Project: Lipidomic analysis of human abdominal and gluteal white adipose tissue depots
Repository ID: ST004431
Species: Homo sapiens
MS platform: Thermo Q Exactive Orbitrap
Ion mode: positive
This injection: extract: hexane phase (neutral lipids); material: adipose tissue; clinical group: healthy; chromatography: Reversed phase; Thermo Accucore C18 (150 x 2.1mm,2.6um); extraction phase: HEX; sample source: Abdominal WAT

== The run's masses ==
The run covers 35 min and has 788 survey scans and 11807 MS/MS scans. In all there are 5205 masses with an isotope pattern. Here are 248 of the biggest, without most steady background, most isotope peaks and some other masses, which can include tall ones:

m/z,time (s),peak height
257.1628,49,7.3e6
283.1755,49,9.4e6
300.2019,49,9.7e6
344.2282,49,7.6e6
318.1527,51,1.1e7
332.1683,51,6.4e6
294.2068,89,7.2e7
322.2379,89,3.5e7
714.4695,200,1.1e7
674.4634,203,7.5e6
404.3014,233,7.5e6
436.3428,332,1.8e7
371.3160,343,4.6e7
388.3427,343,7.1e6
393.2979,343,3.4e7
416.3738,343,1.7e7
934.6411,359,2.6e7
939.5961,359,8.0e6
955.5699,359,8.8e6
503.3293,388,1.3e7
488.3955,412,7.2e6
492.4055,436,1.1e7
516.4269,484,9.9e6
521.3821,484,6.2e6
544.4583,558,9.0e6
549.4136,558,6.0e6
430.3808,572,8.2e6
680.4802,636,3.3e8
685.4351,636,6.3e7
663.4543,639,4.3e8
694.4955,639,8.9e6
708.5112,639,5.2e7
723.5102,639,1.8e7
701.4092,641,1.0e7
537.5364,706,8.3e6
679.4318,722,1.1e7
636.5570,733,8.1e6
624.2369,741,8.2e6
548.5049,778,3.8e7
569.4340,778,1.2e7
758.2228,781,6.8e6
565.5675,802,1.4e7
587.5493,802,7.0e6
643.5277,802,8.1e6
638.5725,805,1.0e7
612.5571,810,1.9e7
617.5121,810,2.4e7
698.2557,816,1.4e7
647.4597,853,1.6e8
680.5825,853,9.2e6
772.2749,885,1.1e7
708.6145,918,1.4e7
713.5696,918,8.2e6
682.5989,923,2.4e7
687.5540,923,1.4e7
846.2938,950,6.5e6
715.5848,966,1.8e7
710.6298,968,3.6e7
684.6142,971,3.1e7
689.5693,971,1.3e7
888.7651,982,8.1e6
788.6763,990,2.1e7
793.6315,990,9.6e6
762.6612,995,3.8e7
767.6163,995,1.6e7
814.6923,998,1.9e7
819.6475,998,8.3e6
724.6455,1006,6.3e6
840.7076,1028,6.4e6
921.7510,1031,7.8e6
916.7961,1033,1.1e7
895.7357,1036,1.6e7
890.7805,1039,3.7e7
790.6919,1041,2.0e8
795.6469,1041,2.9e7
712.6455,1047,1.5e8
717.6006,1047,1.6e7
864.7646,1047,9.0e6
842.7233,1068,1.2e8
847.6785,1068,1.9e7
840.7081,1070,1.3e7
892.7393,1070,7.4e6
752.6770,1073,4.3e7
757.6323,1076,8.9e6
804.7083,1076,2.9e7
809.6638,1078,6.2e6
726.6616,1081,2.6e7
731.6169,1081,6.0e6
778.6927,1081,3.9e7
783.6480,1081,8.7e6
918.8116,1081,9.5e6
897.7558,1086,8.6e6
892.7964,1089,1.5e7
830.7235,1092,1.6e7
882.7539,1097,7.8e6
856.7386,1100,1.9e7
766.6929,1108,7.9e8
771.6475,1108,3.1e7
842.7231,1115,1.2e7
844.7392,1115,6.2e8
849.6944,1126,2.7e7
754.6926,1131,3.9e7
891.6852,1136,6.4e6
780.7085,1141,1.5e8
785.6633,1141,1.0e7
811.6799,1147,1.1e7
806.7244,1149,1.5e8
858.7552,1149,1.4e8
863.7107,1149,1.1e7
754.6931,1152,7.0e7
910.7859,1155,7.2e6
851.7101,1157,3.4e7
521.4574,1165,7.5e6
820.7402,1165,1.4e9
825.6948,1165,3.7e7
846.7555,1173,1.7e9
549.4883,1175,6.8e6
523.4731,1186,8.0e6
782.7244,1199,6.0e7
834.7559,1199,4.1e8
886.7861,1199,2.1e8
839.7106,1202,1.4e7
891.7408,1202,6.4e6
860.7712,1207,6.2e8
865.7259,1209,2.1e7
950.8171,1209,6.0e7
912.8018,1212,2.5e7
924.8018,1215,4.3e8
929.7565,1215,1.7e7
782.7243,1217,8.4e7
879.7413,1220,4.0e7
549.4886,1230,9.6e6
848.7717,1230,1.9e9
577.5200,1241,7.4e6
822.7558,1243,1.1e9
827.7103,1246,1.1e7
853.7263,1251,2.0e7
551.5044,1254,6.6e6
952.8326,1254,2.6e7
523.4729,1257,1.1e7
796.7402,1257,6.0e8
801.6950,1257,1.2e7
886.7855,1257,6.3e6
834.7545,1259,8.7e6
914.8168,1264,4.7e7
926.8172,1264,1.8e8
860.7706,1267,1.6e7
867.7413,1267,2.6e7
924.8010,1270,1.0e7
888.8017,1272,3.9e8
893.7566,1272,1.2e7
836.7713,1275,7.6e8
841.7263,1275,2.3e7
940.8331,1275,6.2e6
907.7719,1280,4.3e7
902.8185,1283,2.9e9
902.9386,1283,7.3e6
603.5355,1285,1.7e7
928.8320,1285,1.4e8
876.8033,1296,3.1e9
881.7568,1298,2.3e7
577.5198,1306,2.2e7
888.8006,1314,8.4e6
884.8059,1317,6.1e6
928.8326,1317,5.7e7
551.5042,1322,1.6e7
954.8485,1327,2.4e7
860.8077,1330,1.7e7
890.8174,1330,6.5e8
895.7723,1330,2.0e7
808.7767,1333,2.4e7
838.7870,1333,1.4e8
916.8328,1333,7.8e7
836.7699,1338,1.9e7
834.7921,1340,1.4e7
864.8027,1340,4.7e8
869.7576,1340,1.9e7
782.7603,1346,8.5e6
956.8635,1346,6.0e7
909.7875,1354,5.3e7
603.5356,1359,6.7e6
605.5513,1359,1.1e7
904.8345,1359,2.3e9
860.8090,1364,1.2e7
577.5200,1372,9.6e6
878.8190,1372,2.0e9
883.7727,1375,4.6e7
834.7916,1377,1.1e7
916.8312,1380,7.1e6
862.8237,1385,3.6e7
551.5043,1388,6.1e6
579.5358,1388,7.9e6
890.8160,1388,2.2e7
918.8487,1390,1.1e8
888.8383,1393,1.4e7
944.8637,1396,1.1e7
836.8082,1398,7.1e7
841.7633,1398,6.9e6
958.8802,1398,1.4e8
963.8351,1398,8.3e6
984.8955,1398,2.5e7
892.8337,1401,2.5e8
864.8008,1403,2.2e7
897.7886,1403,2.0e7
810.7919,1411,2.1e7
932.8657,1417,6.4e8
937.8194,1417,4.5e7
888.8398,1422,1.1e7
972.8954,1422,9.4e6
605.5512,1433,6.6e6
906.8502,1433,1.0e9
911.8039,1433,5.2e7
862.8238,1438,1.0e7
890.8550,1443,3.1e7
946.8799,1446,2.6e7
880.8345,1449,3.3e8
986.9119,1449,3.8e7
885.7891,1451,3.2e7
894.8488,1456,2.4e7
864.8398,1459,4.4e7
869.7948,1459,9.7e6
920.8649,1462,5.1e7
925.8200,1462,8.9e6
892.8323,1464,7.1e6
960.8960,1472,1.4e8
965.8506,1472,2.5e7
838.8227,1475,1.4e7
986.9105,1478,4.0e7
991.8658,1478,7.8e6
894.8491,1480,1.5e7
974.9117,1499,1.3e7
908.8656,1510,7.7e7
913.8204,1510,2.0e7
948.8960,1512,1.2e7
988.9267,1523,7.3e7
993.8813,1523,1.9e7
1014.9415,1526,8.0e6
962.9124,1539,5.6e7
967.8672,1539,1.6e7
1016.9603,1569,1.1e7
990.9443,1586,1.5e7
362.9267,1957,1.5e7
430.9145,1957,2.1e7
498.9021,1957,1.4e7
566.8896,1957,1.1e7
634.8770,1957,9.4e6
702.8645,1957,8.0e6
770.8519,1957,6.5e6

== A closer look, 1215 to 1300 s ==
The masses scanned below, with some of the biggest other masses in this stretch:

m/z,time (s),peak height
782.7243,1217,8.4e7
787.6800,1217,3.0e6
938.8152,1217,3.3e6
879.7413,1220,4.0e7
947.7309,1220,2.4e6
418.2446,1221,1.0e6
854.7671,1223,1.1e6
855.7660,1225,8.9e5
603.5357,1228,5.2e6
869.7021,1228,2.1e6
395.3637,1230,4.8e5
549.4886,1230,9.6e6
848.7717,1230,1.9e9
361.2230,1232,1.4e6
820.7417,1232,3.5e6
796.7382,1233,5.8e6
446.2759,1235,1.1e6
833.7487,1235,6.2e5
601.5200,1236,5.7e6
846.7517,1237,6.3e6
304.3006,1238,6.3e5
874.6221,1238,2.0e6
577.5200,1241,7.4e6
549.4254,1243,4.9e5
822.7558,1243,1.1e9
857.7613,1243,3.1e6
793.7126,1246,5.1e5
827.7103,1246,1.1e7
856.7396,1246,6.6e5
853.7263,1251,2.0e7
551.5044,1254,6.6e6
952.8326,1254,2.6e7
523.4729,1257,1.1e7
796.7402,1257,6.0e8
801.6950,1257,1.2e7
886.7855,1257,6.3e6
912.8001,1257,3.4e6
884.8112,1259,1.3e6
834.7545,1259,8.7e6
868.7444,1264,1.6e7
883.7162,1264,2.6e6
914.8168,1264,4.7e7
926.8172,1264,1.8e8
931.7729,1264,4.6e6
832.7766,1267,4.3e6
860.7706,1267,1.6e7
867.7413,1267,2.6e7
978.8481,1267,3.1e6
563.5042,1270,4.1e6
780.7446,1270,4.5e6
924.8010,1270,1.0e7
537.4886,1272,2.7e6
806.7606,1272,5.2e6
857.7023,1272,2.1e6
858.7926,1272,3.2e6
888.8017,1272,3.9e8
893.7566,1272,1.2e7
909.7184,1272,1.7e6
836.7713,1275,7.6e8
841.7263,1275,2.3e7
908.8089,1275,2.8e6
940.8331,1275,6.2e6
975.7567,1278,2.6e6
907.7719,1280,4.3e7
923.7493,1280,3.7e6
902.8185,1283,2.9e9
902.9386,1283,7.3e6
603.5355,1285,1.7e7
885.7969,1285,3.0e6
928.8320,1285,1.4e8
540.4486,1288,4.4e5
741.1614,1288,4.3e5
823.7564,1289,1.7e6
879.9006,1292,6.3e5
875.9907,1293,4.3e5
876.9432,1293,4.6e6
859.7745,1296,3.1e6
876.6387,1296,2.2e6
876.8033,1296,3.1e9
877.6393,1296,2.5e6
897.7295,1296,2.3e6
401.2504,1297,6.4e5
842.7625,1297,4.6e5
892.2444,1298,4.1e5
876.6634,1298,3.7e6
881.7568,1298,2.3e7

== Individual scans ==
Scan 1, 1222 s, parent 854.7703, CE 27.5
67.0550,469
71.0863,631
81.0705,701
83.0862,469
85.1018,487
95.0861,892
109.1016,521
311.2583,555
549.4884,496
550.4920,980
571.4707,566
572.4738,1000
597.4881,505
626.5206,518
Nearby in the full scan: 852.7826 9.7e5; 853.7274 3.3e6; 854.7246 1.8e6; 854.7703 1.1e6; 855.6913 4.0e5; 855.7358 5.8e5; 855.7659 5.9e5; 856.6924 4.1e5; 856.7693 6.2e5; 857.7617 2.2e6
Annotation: Small ions: 109.1016 C8H13+, 95.0861 C7H11+, 85.1018 C6H13+, 83.0862 C6H11+, 81.0705 C6H9+, 71.0863 C5H11+, 67.0550 C5H7+. No formula scored well. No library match. The spectrum may be mixed.

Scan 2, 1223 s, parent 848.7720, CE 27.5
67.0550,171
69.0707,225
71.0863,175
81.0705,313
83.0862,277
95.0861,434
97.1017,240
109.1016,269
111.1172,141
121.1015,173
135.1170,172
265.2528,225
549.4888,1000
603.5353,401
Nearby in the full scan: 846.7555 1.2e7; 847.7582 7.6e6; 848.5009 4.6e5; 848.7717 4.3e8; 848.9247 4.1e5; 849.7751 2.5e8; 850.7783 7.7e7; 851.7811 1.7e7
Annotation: triacylglycerol; TG 50:2; C53H98O6; [M+NH4]+.
Assigned peaks: 67.0550 C5H7+ | 69.0707 C5H9+ | 71.0863 C5H11+ | 81.0705 C6H9+ | 83.0862 C6H11+ | 95.0861 C7H11+ | 97.1017 C7H13+ | 109.1016 C8H13+ | 111.1172 C8H15+ | 549.4888 C35H65O4+ | 603.5353 C39H71O4+

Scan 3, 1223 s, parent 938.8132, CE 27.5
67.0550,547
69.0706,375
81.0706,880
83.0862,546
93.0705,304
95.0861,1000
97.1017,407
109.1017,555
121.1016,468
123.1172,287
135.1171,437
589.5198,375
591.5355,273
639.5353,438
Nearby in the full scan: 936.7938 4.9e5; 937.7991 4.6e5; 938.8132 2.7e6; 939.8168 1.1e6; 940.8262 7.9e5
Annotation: Ion C60H108NO6+, likely [M+NH4]+ of C60H104O6; structure open. (p = 0.92). Likely class: Glycerolipids.
Assigned peaks: 67.0550 C5H7+ | 69.0706 C5H9+ | 81.0706 C6H9+ | 83.0862 C6H11+ | 93.0705 C7H9+ | 95.0861 C7H11+ | 97.1017 C7H13+ | 109.1017 C8H13+ | 589.5198 C38H69O4+ | 591.5355 C38H71O4+ | 639.5353 C42H71O4+

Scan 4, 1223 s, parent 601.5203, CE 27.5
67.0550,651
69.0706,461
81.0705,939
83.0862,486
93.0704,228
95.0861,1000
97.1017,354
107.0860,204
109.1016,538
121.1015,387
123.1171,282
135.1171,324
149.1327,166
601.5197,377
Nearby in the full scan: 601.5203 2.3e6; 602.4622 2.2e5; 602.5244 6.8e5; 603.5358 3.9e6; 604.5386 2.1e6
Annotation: Ion formula C39H69O4+; adduct and structure open. (p = 0.99).
Assigned peaks: 67.0550 C5H7+ | 69.0706 C5H9+ | 81.0705 C6H9+ | 83.0862 C6H11+ | 93.0704 C7H9+ | 95.0861 C7H11+ | 97.1017 C7H13+ | 107.0860 C8H11+ | 109.1016 C8H13+ | 149.1327 C11H17+ | 601.5197 C39H69O4+ (precursor)

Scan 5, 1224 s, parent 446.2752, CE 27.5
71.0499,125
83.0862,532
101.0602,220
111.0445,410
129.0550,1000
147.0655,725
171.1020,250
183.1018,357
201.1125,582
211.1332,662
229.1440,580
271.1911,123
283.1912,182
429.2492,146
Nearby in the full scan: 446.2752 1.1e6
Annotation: Ion C22H40NO8+, likely [M+NH4]+ of C22H36O8; structure open. (p = 0.92).
Chance of each structure for C22H36O8 [M+NH4]+: O=C1CCCCC(=O)OCCCCOC(=O)CCCCC(=O)OCCCCCCO1 (in silico): 9% | CC1(C)COC(=O)CCCCC(=O)OCC(C)(C)COC(=O)CCCCC(=O)OC1: 4% | O=C1CCCCCCC(=O)OCCCCOC(=O)CCCCC(=O)OCCCCO1 (in silico): 3% | not listed: 84%
Assigned peaks: 71.0499 C4H7O+ | 83.0862 C6H11+ | 101.0602 C5H9O2+ | 111.0445 C6H7O2+ | 129.0550 C6H9O3+ | 147.0655 C6H11O4+ | 171.1020 C9H15O3+ | 183.1018 C10H15O3+ | 201.1125 C10H17O4+ | 211.1332 C12H19O3+ | 229.1440 C12H21O4+ | 271.1911 C15H27O4+ | 283.1912 C16H27O4+ | 429.2492 C22H37O8+ loss of NH3

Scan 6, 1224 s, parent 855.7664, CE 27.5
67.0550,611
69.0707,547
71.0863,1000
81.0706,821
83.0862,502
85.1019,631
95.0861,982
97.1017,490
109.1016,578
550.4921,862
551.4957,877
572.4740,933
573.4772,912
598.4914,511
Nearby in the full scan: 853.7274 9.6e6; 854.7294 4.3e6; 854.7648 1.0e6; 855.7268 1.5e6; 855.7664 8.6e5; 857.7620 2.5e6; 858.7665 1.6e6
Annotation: Small ions: 109.1016 C8H13+, 97.1017 C7H13+, 95.0861 C7H11+, 85.1019 C6H13+, 83.0862 C6H11+, 81.0706 C6H9+, 71.0863 C5H11+, 69.0707 C5H9+, 67.0550 C5H7+. No formula scored well. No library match. The spectrum may be mixed.

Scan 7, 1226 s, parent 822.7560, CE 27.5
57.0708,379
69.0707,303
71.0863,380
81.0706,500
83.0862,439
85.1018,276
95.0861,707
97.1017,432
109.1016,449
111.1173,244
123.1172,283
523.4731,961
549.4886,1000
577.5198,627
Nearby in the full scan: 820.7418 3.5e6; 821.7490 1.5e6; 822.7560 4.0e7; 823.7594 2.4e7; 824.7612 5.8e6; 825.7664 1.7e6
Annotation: Level 3: TG 48:1 | C51H96O6 | [M+NH4]+.
Assigned peaks: 57.0708 C4H9+ | 69.0707 C5H9+ | 71.0863 C5H11+ | 81.0706 C6H9+ | 83.0862 C6H11+ | 85.1018 C6H13+ | 95.0861 C7H11+ | 97.1017 C7H13+ | 109.1016 C8H13+ | 111.1173 C8H15+ | 523.4731 C33H63O4+ | 549.4886 C35H65O4+ | 577.5198 C37H69O4+

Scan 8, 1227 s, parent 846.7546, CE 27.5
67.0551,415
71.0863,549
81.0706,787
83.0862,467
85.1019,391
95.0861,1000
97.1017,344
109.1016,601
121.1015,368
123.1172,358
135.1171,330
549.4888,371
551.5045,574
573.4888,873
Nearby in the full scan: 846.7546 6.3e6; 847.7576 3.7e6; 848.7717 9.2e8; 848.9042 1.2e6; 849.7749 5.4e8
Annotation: Lipid: TG 50:3 (C53H96O6, [M+NH4]+).
Assigned peaks: 67.0551 C5H7+ | 71.0863 C5H11+ | 81.0706 C6H9+ | 83.0862 C6H11+ | 85.1019 C6H13+ | 95.0861 C7H11+ | 97.1017 C7H13+ | 109.1016 C8H13+ | 549.4888 C35H65O4+ | 551.5045 C35H67O4+ | 573.4888 C37H65O4+

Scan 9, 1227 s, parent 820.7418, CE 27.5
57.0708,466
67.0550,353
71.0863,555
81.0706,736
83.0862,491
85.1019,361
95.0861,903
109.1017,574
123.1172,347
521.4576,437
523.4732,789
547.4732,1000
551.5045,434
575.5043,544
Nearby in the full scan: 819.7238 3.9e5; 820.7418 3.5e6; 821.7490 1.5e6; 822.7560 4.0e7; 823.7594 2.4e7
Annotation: [M+NH4]+ of TG 48:2, C51H94O6 (rule-based lipid annotation).
Assigned peaks: 57.0708 C4H9+ | 67.0550 C5H7+ | 71.0863 C5H11+ | 81.0706 C6H9+ | 83.0862 C6H11+ | 85.1019 C6H13+ | 95.0861 C7H11+ | 109.1017 C8H13+ | 521.4576 C33H61O4+ | 523.4732 C33H63O4+ | 547.4732 C35H63O4+ | 551.5045 C35H67O4+ | 575.5043 C37H67O4+

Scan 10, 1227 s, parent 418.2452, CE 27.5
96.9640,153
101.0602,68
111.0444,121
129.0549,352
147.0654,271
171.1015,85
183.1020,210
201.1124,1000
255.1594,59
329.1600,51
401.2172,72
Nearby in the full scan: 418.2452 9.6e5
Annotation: Ion formula C20H36NO8+; adduct and structure open. (p = 1.00).
Assigned peaks: 101.0602 C5H9O2+ | 111.0444 C6H7O2+ | 129.0549 C6H9O3+ | 147.0654 C6H11O4+ | 171.1015 C9H15O3+ | 183.1020 C10H15O3+ | 201.1124 C10H17O4+ | 255.1594 C14H23O4+ | 329.1600 C16H25O7+ loss of C4H11NO

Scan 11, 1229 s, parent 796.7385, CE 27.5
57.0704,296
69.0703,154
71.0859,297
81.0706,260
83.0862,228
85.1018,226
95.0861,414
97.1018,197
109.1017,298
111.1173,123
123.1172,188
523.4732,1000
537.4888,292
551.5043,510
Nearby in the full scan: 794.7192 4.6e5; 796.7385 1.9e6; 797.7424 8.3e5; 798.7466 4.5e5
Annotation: Lipid: TG 46:0 (C49H94O6, [M+NH4]+). Sum composition; the individual chains are not resolved.
Assigned peaks: 57.0704 C4H9+ | 69.0703 C5H9+ | 71.0859 C5H11+ | 81.0706 C6H9+ | 83.0862 C6H11+ | 85.1018 C6H13+ | 95.0861 C7H11+ | 97.1018 C7H13+ | 109.1017 C8H13+ | 111.1173 C8H15+ | 523.4732 C33H63O4+ | 537.4888 C34H65O4+ | 551.5043 C35H67O4+

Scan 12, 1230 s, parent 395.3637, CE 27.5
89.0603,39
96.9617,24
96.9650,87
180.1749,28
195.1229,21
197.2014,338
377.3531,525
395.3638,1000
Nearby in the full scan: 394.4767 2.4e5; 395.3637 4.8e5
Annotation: Ion formula probably C24H47N2O2+. (p = 0.78).
Assigned peaks: 180.1749 C12H22N+ | 197.2014 C12H25N2+ | 377.3531 C24H45N2O+ loss of H2O | 395.3638 C24H47N2O2+ (precursor)

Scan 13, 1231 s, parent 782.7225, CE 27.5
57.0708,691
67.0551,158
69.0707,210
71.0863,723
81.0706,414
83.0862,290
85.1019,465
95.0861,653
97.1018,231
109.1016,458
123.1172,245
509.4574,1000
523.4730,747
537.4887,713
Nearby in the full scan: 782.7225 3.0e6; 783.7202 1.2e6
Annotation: [M+NH4]+ of TG 45:0, C48H92O6 (rule-based lipid annotation). Only the total of carbons and double bonds is known.
Assigned peaks: 57.0708 C4H9+ | 67.0551 C5H7+ | 69.0707 C5H9+ | 71.0863 C5H11+ | 81.0706 C6H9+ | 83.0862 C6H11+ | 85.1019 C6H13+ | 95.0861 C7H11+ | 97.1018 C7H13+ | 109.1016 C8H13+ | 509.4574 C32H61O4+ | 523.4730 C33H63O4+ | 537.4887 C34H65O4+

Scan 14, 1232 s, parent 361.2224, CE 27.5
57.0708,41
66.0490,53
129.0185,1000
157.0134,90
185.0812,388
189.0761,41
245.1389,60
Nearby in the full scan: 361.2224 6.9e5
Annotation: Level 2: Tributyl citrate | C18H32O7 | [M+H]+ | CCCCOC(=O)CC(O)(CC(=O)OCCCC)C(=O)OCCCC. Belongs to Organic acids and derivatives / Carboxylic acids and derivatives.
Assigned peaks: 57.0708 C4H9+ from *CCCC | 129.0185 C5H5O4+ | 157.0134 C6H5O5+ | 185.0812 C9H13O4+

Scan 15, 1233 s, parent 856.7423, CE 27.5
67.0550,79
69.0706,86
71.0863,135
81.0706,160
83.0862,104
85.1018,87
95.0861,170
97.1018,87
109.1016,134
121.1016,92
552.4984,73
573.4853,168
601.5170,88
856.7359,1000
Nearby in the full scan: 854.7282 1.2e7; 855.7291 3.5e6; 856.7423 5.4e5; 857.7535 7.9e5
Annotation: Small ions: 109.1016 C8H13+, 97.1018 C7H13+, 95.0861 C7H11+, 85.1018 C6H13+, 83.0862 C6H11+, 81.0706 C6H9+, 71.0863 C5H11+, 69.0706 C5H9+, 67.0550 C5H7+. No formula scored well. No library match.

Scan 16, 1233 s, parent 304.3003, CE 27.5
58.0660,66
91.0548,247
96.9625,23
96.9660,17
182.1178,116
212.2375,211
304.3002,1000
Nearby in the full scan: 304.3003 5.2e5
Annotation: [M]+ of C21H38N: Benzododecinium, CCCCCCCCCCCC[N+](C)(C)Cc1ccccc1, or an isomer much like it. (p = 0.98). Likely class: Benzene and substituted derivatives.
Assigned peaks: 58.0660 C3H8N+ | 91.0548 C7H7+ | 212.2375 C14H30N+ loss of C7H8 | 304.3002 C21H38N+ (precursor)

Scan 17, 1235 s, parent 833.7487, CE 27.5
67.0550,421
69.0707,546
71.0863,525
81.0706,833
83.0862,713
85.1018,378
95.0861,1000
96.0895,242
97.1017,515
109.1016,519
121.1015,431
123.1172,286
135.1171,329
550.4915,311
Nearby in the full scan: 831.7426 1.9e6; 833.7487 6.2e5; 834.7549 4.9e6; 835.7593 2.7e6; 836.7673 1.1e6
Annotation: Ion formula probably C53H99O6+.

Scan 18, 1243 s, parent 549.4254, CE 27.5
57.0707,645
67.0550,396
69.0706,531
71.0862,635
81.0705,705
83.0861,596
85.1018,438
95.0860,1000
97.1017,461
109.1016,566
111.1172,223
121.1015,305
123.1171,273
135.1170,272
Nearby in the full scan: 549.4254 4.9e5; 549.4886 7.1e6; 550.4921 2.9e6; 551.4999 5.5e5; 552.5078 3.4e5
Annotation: Small ions: 111.1172 C8H15+, 109.1016 C8H13+, 97.1017 C7H13+, 95.0860 C7H11+, 85.1018 C6H13+, 83.0861 C6H11+, 81.0705 C6H9+, 71.0862 C5H11+, 69.0706 C5H9+, 67.0550 C5H7+, 57.0707 C4H9+. Formula candidates: C32H57N2O5+ 0.28. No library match. The spectrum may be mixed.

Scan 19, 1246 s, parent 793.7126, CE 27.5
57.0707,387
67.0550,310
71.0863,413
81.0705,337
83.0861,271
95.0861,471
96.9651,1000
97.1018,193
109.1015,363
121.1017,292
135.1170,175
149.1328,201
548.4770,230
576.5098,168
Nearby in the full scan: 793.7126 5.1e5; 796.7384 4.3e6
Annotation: Small ions: 149.1328 C11H17+, 109.1015 C8H13+, 97.1018 C7H13+, 95.0861 C7H11+, 83.0861 C6H11+, 81.0705 C6H9+, 71.0863 C5H11+, 67.0550 C5H7+, 57.0707 C4H9+. No formula scored well. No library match.

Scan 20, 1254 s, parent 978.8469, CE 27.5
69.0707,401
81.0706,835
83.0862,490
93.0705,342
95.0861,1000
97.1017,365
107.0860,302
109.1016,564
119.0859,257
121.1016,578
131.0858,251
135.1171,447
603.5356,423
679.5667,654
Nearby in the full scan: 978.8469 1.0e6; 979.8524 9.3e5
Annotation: [M+NH4]+ of TG 60:7, C63H108O6 (rule-based lipid annotation). Only the total of carbons and double bonds is known.
Assigned peaks: 69.0707 C5H9+ | 81.0706 C6H9+ | 83.0862 C6H11+ | 93.0705 C7H9+ | 95.0861 C7H11+ | 97.1017 C7H13+ | 107.0860 C8H11+ | 109.1016 C8H13+ | 119.0859 C9H11+ | 131.0858 C10H11+ | 603.5356 C39H71O4+ | 679.5667 C45H75O4+

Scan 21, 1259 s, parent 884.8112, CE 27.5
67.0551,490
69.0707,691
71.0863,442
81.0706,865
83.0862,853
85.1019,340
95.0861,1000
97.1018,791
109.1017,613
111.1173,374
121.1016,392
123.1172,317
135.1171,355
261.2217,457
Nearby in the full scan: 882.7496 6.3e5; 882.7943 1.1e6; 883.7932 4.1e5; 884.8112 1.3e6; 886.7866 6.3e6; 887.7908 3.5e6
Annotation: Ion formula probably C57H106NO5+.
Assigned peaks: 67.0551 C5H7+ | 69.0707 C5H9+ | 71.0863 C5H11+ | 81.0706 C6H9+ | 83.0862 C6H11+ | 85.1019 C6H13+ | 95.0861 C7H11+ | 97.1018 C7H13+ | 109.1017 C8H13+ | 111.1173 C8H15+ | 261.2217 C18H29O+

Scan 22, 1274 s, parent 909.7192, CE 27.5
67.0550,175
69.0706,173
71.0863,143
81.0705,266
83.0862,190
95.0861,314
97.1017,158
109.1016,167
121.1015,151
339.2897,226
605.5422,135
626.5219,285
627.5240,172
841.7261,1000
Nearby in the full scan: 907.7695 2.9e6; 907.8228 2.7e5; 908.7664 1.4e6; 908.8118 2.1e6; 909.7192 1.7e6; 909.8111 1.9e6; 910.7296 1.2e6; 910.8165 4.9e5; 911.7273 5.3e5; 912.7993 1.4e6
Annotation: Small ions: 109.1016 C8H13+, 97.1017 C7H13+, 95.0861 C7H11+, 83.0862 C6H11+, 81.0705 C6H9+, 71.0863 C5H11+, 69.0706 C5H9+, 67.0550 C5H7+. No formula scored well. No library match. The spectrum may be mixed.

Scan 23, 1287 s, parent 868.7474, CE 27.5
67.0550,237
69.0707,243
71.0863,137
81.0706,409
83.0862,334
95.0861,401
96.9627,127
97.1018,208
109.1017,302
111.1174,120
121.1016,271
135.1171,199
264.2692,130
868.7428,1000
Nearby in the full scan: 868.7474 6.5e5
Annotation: Ion formula probably C54H100NaO6+.

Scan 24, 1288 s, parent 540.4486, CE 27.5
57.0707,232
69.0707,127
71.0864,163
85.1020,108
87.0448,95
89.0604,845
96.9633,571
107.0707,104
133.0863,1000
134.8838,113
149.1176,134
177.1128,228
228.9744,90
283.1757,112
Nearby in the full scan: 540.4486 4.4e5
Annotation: Tentatively CCCCCCCCCCCCCCOCCOCCOCCOCCOCCOCCOCCO or a related isomer (C28H58O8, [M+NH4]+). (p = 0.57).
Assigned peaks: 57.0707 C4H9+ | 69.0707 C5H9+ | 71.0864 C5H11+ | 85.1020 C6H13+ | 87.0448 C4H7O2+ | 107.0707 C4H11O3+ | 149.1176 C7H17O3+ | 283.1757 C12H27O7+

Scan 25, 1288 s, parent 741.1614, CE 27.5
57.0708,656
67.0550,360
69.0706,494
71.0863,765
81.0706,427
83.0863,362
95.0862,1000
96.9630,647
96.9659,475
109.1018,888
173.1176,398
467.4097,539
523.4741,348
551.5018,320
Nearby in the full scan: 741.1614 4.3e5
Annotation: Small ions: 109.1018 C8H13+, 95.0862 C7H11+, 83.0863 C6H11+, 81.0706 C6H9+, 71.0863 C5H11+, 69.0706 C5H9+, 67.0550 C5H7+, 57.0708 C4H9+. Formula candidates: C42H29O13+ 0.49. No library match.

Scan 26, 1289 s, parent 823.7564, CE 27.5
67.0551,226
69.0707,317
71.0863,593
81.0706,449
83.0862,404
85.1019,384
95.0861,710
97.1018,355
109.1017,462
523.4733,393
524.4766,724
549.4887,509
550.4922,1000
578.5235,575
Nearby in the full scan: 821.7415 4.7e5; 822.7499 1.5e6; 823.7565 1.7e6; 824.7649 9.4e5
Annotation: Ion formula probably C51H100NO6+. The selected precursor is its M+1 isotope peak. (p = 0.78)

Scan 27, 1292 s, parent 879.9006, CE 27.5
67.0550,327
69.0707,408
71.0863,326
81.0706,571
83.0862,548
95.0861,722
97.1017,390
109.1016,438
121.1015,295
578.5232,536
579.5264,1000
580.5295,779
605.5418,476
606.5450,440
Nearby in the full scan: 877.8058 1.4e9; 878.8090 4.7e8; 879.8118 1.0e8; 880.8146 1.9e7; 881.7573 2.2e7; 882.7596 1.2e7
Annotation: Small ions: 109.1016 C8H13+, 97.1017 C7H13+, 95.0861 C7H11+, 83.0862 C6H11+, 81.0706 C6H9+, 71.0863 C5H11+, 69.0707 C5H9+, 67.0550 C5H7+. No formula scored well. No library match. The spectrum may be mixed.

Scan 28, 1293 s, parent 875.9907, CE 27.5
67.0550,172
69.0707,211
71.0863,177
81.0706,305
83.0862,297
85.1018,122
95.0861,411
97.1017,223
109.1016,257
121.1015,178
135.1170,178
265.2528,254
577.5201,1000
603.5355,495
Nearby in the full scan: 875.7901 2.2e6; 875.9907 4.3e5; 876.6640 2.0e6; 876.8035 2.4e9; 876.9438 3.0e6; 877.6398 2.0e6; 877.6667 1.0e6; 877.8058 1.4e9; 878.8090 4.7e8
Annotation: Small ions: 109.1016 C8H13+, 97.1017 C7H13+, 95.0861 C7H11+, 85.1018 C6H13+, 83.0862 C6H11+, 81.0706 C6H9+, 71.0863 C5H11+, 69.0707 C5H9+, 67.0550 C5H7+. No formula scored well. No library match. The spectrum may be mixed.

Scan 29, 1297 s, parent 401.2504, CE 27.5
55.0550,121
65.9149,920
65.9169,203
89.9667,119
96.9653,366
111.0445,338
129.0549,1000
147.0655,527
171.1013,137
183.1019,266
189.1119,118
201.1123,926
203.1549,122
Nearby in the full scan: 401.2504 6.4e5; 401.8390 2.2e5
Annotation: Small ions: 129.0549 C6H9O3+, 111.0445 C6H7O2+, 55.0550 C4H7+. No formula scored well. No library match.

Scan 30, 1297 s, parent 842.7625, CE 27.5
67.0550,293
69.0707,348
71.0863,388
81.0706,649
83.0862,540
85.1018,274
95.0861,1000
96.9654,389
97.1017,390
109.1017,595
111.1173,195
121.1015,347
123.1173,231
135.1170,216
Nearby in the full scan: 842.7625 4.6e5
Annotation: Small ions: 111.1173 C8H15+, 109.1017 C8H13+, 97.1017 C7H13+, 95.0861 C7H11+, 85.1018 C6H13+, 83.0862 C6H11+, 81.0706 C6H9+, 71.0863 C5H11+, 69.0707 C5H9+, 67.0550 C5H7+. No formula scored well. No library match.

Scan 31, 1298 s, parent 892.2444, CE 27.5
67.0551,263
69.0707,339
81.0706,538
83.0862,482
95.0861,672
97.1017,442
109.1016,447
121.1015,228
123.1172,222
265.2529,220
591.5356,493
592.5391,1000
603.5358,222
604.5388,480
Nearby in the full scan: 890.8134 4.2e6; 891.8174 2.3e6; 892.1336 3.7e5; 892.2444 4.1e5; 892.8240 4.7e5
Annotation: Small ions: 109.1016 C8H13+, 97.1017 C7H13+, 95.0861 C7H11+, 83.0862 C6H11+, 81.0706 C6H9+, 69.0707 C5H9+, 67.0551 C5H7+. No formula scored well. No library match. The spectrum may be mixed.

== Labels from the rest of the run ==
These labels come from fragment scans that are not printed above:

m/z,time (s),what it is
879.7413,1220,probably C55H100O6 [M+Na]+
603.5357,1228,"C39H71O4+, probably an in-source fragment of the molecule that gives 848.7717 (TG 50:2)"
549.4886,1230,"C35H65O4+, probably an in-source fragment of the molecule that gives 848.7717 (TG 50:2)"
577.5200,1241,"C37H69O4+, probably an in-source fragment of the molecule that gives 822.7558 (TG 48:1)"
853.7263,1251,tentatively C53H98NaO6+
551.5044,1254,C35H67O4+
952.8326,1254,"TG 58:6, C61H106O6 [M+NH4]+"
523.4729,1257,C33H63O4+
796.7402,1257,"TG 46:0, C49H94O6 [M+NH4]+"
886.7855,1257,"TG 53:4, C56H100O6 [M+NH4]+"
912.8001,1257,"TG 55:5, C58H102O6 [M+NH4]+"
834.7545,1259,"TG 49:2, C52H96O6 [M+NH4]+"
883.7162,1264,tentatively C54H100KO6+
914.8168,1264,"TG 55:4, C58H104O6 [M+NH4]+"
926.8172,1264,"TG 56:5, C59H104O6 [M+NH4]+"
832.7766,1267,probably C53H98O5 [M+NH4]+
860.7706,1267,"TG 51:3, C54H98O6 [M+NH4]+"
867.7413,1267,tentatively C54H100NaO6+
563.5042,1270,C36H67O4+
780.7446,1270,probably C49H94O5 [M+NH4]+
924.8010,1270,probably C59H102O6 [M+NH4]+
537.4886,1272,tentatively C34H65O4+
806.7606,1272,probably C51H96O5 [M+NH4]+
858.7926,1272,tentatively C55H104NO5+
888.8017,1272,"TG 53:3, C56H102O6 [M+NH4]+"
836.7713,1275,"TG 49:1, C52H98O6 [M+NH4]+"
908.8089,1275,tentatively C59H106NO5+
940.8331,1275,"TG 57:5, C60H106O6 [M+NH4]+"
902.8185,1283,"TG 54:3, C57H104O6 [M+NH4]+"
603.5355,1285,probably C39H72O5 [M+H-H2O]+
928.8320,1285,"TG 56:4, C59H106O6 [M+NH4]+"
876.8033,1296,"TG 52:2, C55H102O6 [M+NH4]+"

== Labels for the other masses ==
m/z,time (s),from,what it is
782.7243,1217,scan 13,"TG 45:0, C48H92O6 [M+NH4]+"
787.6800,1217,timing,probably [M+Na]+ of the molecule that gives 782.7243 (TG 45:0)
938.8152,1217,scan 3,probably C60H104O6 [M+NH4]+
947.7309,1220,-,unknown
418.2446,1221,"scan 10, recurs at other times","C20H36NO8+ (perhaps background, or a peak's tail)"
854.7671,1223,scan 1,unknown
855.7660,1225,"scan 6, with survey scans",probably an isotope peak of 854.7671
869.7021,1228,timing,probably [M+K]+ of the molecule that gives 848.7717 (TG 50:2)
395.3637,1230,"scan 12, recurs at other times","tentatively C24H47N2O2+ (perhaps background, or a peak's tail)"
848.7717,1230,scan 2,"TG 50:2, C53H98O6 [M+NH4]+"
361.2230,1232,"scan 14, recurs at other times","putatively Tributyl citrate, C18H32O7 [M+H]+, usually a lab contaminant (perhaps background, or a peak's tail)"
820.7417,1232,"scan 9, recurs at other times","TG 48:2, C51H94O6 [M+NH4]+ (perhaps background, or a peak's tail)"
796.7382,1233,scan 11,"TG 46:0, C49H94O6 [M+NH4]+"
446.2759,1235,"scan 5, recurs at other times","probably C22H36O8 [M+NH4]+ (perhaps background, or a peak's tail)"
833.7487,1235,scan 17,perhaps an isotope peak of C53H99O6+
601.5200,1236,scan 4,C39H69O4+
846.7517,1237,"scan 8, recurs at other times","TG 50:3, C53H96O6 [M+NH4]+ (perhaps background, or a peak's tail)"
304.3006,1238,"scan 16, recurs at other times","Benzododecinium or an isomer, C21H38N [M]+, usually a lab contaminant (perhaps background, or a peak's tail)"
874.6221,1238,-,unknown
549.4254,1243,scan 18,unknown
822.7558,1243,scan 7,"TG 48:1, C51H96O6 [M+NH4]+"
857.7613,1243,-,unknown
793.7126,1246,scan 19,unknown
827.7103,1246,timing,probably [M+Na]+ of the molecule that gives 822.7558 (TG 48:1)
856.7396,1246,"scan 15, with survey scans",probably an isotope peak of 853.7263
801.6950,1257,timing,probably [M+Na]+ of the molecule that gives 796.7402 (TG 46:0)
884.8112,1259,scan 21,tentatively C57H106NO5+
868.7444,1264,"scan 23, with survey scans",probably an isotope peak of 867.7413
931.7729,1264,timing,probably [M+Na]+ of the molecule that gives 926.8172 (TG 56:5)
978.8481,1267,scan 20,"TG 60:7, C63H108O6 [M+NH4]+"
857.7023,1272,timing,probably [M+K]+ of the molecule that gives 836.7713 (TG 49:1)
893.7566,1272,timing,probably [M+Na]+ of the molecule that gives 888.8017 (TG 53:3)
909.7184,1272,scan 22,unknown
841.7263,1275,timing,probably [M+Na]+ of the molecule that gives 836.7713 (TG 49:1)
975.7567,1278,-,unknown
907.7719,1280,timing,probably [M+Na]+ of the molecule that gives 902.8185 (TG 54:3)
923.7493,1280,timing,probably [M+K]+ of the molecule that gives 902.8185 (TG 54:3)
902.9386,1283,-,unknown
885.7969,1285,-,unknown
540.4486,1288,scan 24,"tentatively CCCCCCCCCCCCCCOCCOCCOCCOCCOCCOCCOCCO or an isomer, C28H58O8 [M+NH4]+, usually a lab contaminant"
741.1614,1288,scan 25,unknown
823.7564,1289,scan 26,perhaps an isotope peak of C51H100NO6+
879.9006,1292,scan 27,unknown
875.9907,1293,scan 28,unknown
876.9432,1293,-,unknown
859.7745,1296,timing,probably [M+H]+ of the molecule that gives 876.8033 (TG 52:2)
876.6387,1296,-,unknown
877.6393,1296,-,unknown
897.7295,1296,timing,probably [M+K]+ of the molecule that gives 876.8033 (TG 52:2)
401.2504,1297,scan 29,unknown
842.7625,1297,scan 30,unknown
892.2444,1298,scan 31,unknown
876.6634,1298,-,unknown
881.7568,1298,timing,probably [M+Na]+ of the molecule that gives 876.8033 (TG 52:2)

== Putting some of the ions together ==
- At 1217 s, 2 masses probably come from one molecule, TG 45:0 (C48H92O6): 782.7243 [M+NH4]+ and 787.6800 [M+Na]+.
- At 1230 s, 4 masses probably come from one molecule, TG 50:2 (C53H98O6): 848.7717 [M+NH4]+, 869.7021 [M+K]+, 549.4886 fragment and 603.5357 fragment.
- At 1243 s, 3 masses probably come from one molecule, TG 48:1 (C51H96O6): 822.7558 [M+NH4]+, 827.7103 [M+Na]+ and 577.5200 fragment.
- At 1257 s, 2 masses probably come from one molecule, TG 46:0 (C49H94O6): 796.7402 [M+NH4]+ and 801.6950 [M+Na]+.
- At 1264 s, 2 masses probably come from one molecule, TG 56:5 (C59H104O6): 926.8172 [M+NH4]+ and 931.7729 [M+Na]+.
- At 1272 s, 2 masses probably come from one molecule, TG 53:3 (C56H102O6): 888.8017 [M+NH4]+ and 893.7566 [M+Na]+.
- At 1275 s, 3 masses probably come from one molecule, TG 49:1 (C52H98O6): 836.7713 [M+NH4]+, 841.7263 [M+Na]+ and 857.7023 [M+K]+.
- At 1283 s, 3 masses probably come from one molecule, TG 54:3 (C57H104O6): 902.8185 [M+NH4]+, 907.7719 [M+Na]+ and 923.7493 [M+K]+.
- At 1296 s, 4 masses probably come from one molecule, TG 52:2 (C55H102O6): 876.8033 [M+NH4]+, 859.7745 [M+H]+, 881.7568 [M+Na]+ and 897.7295 [M+K]+.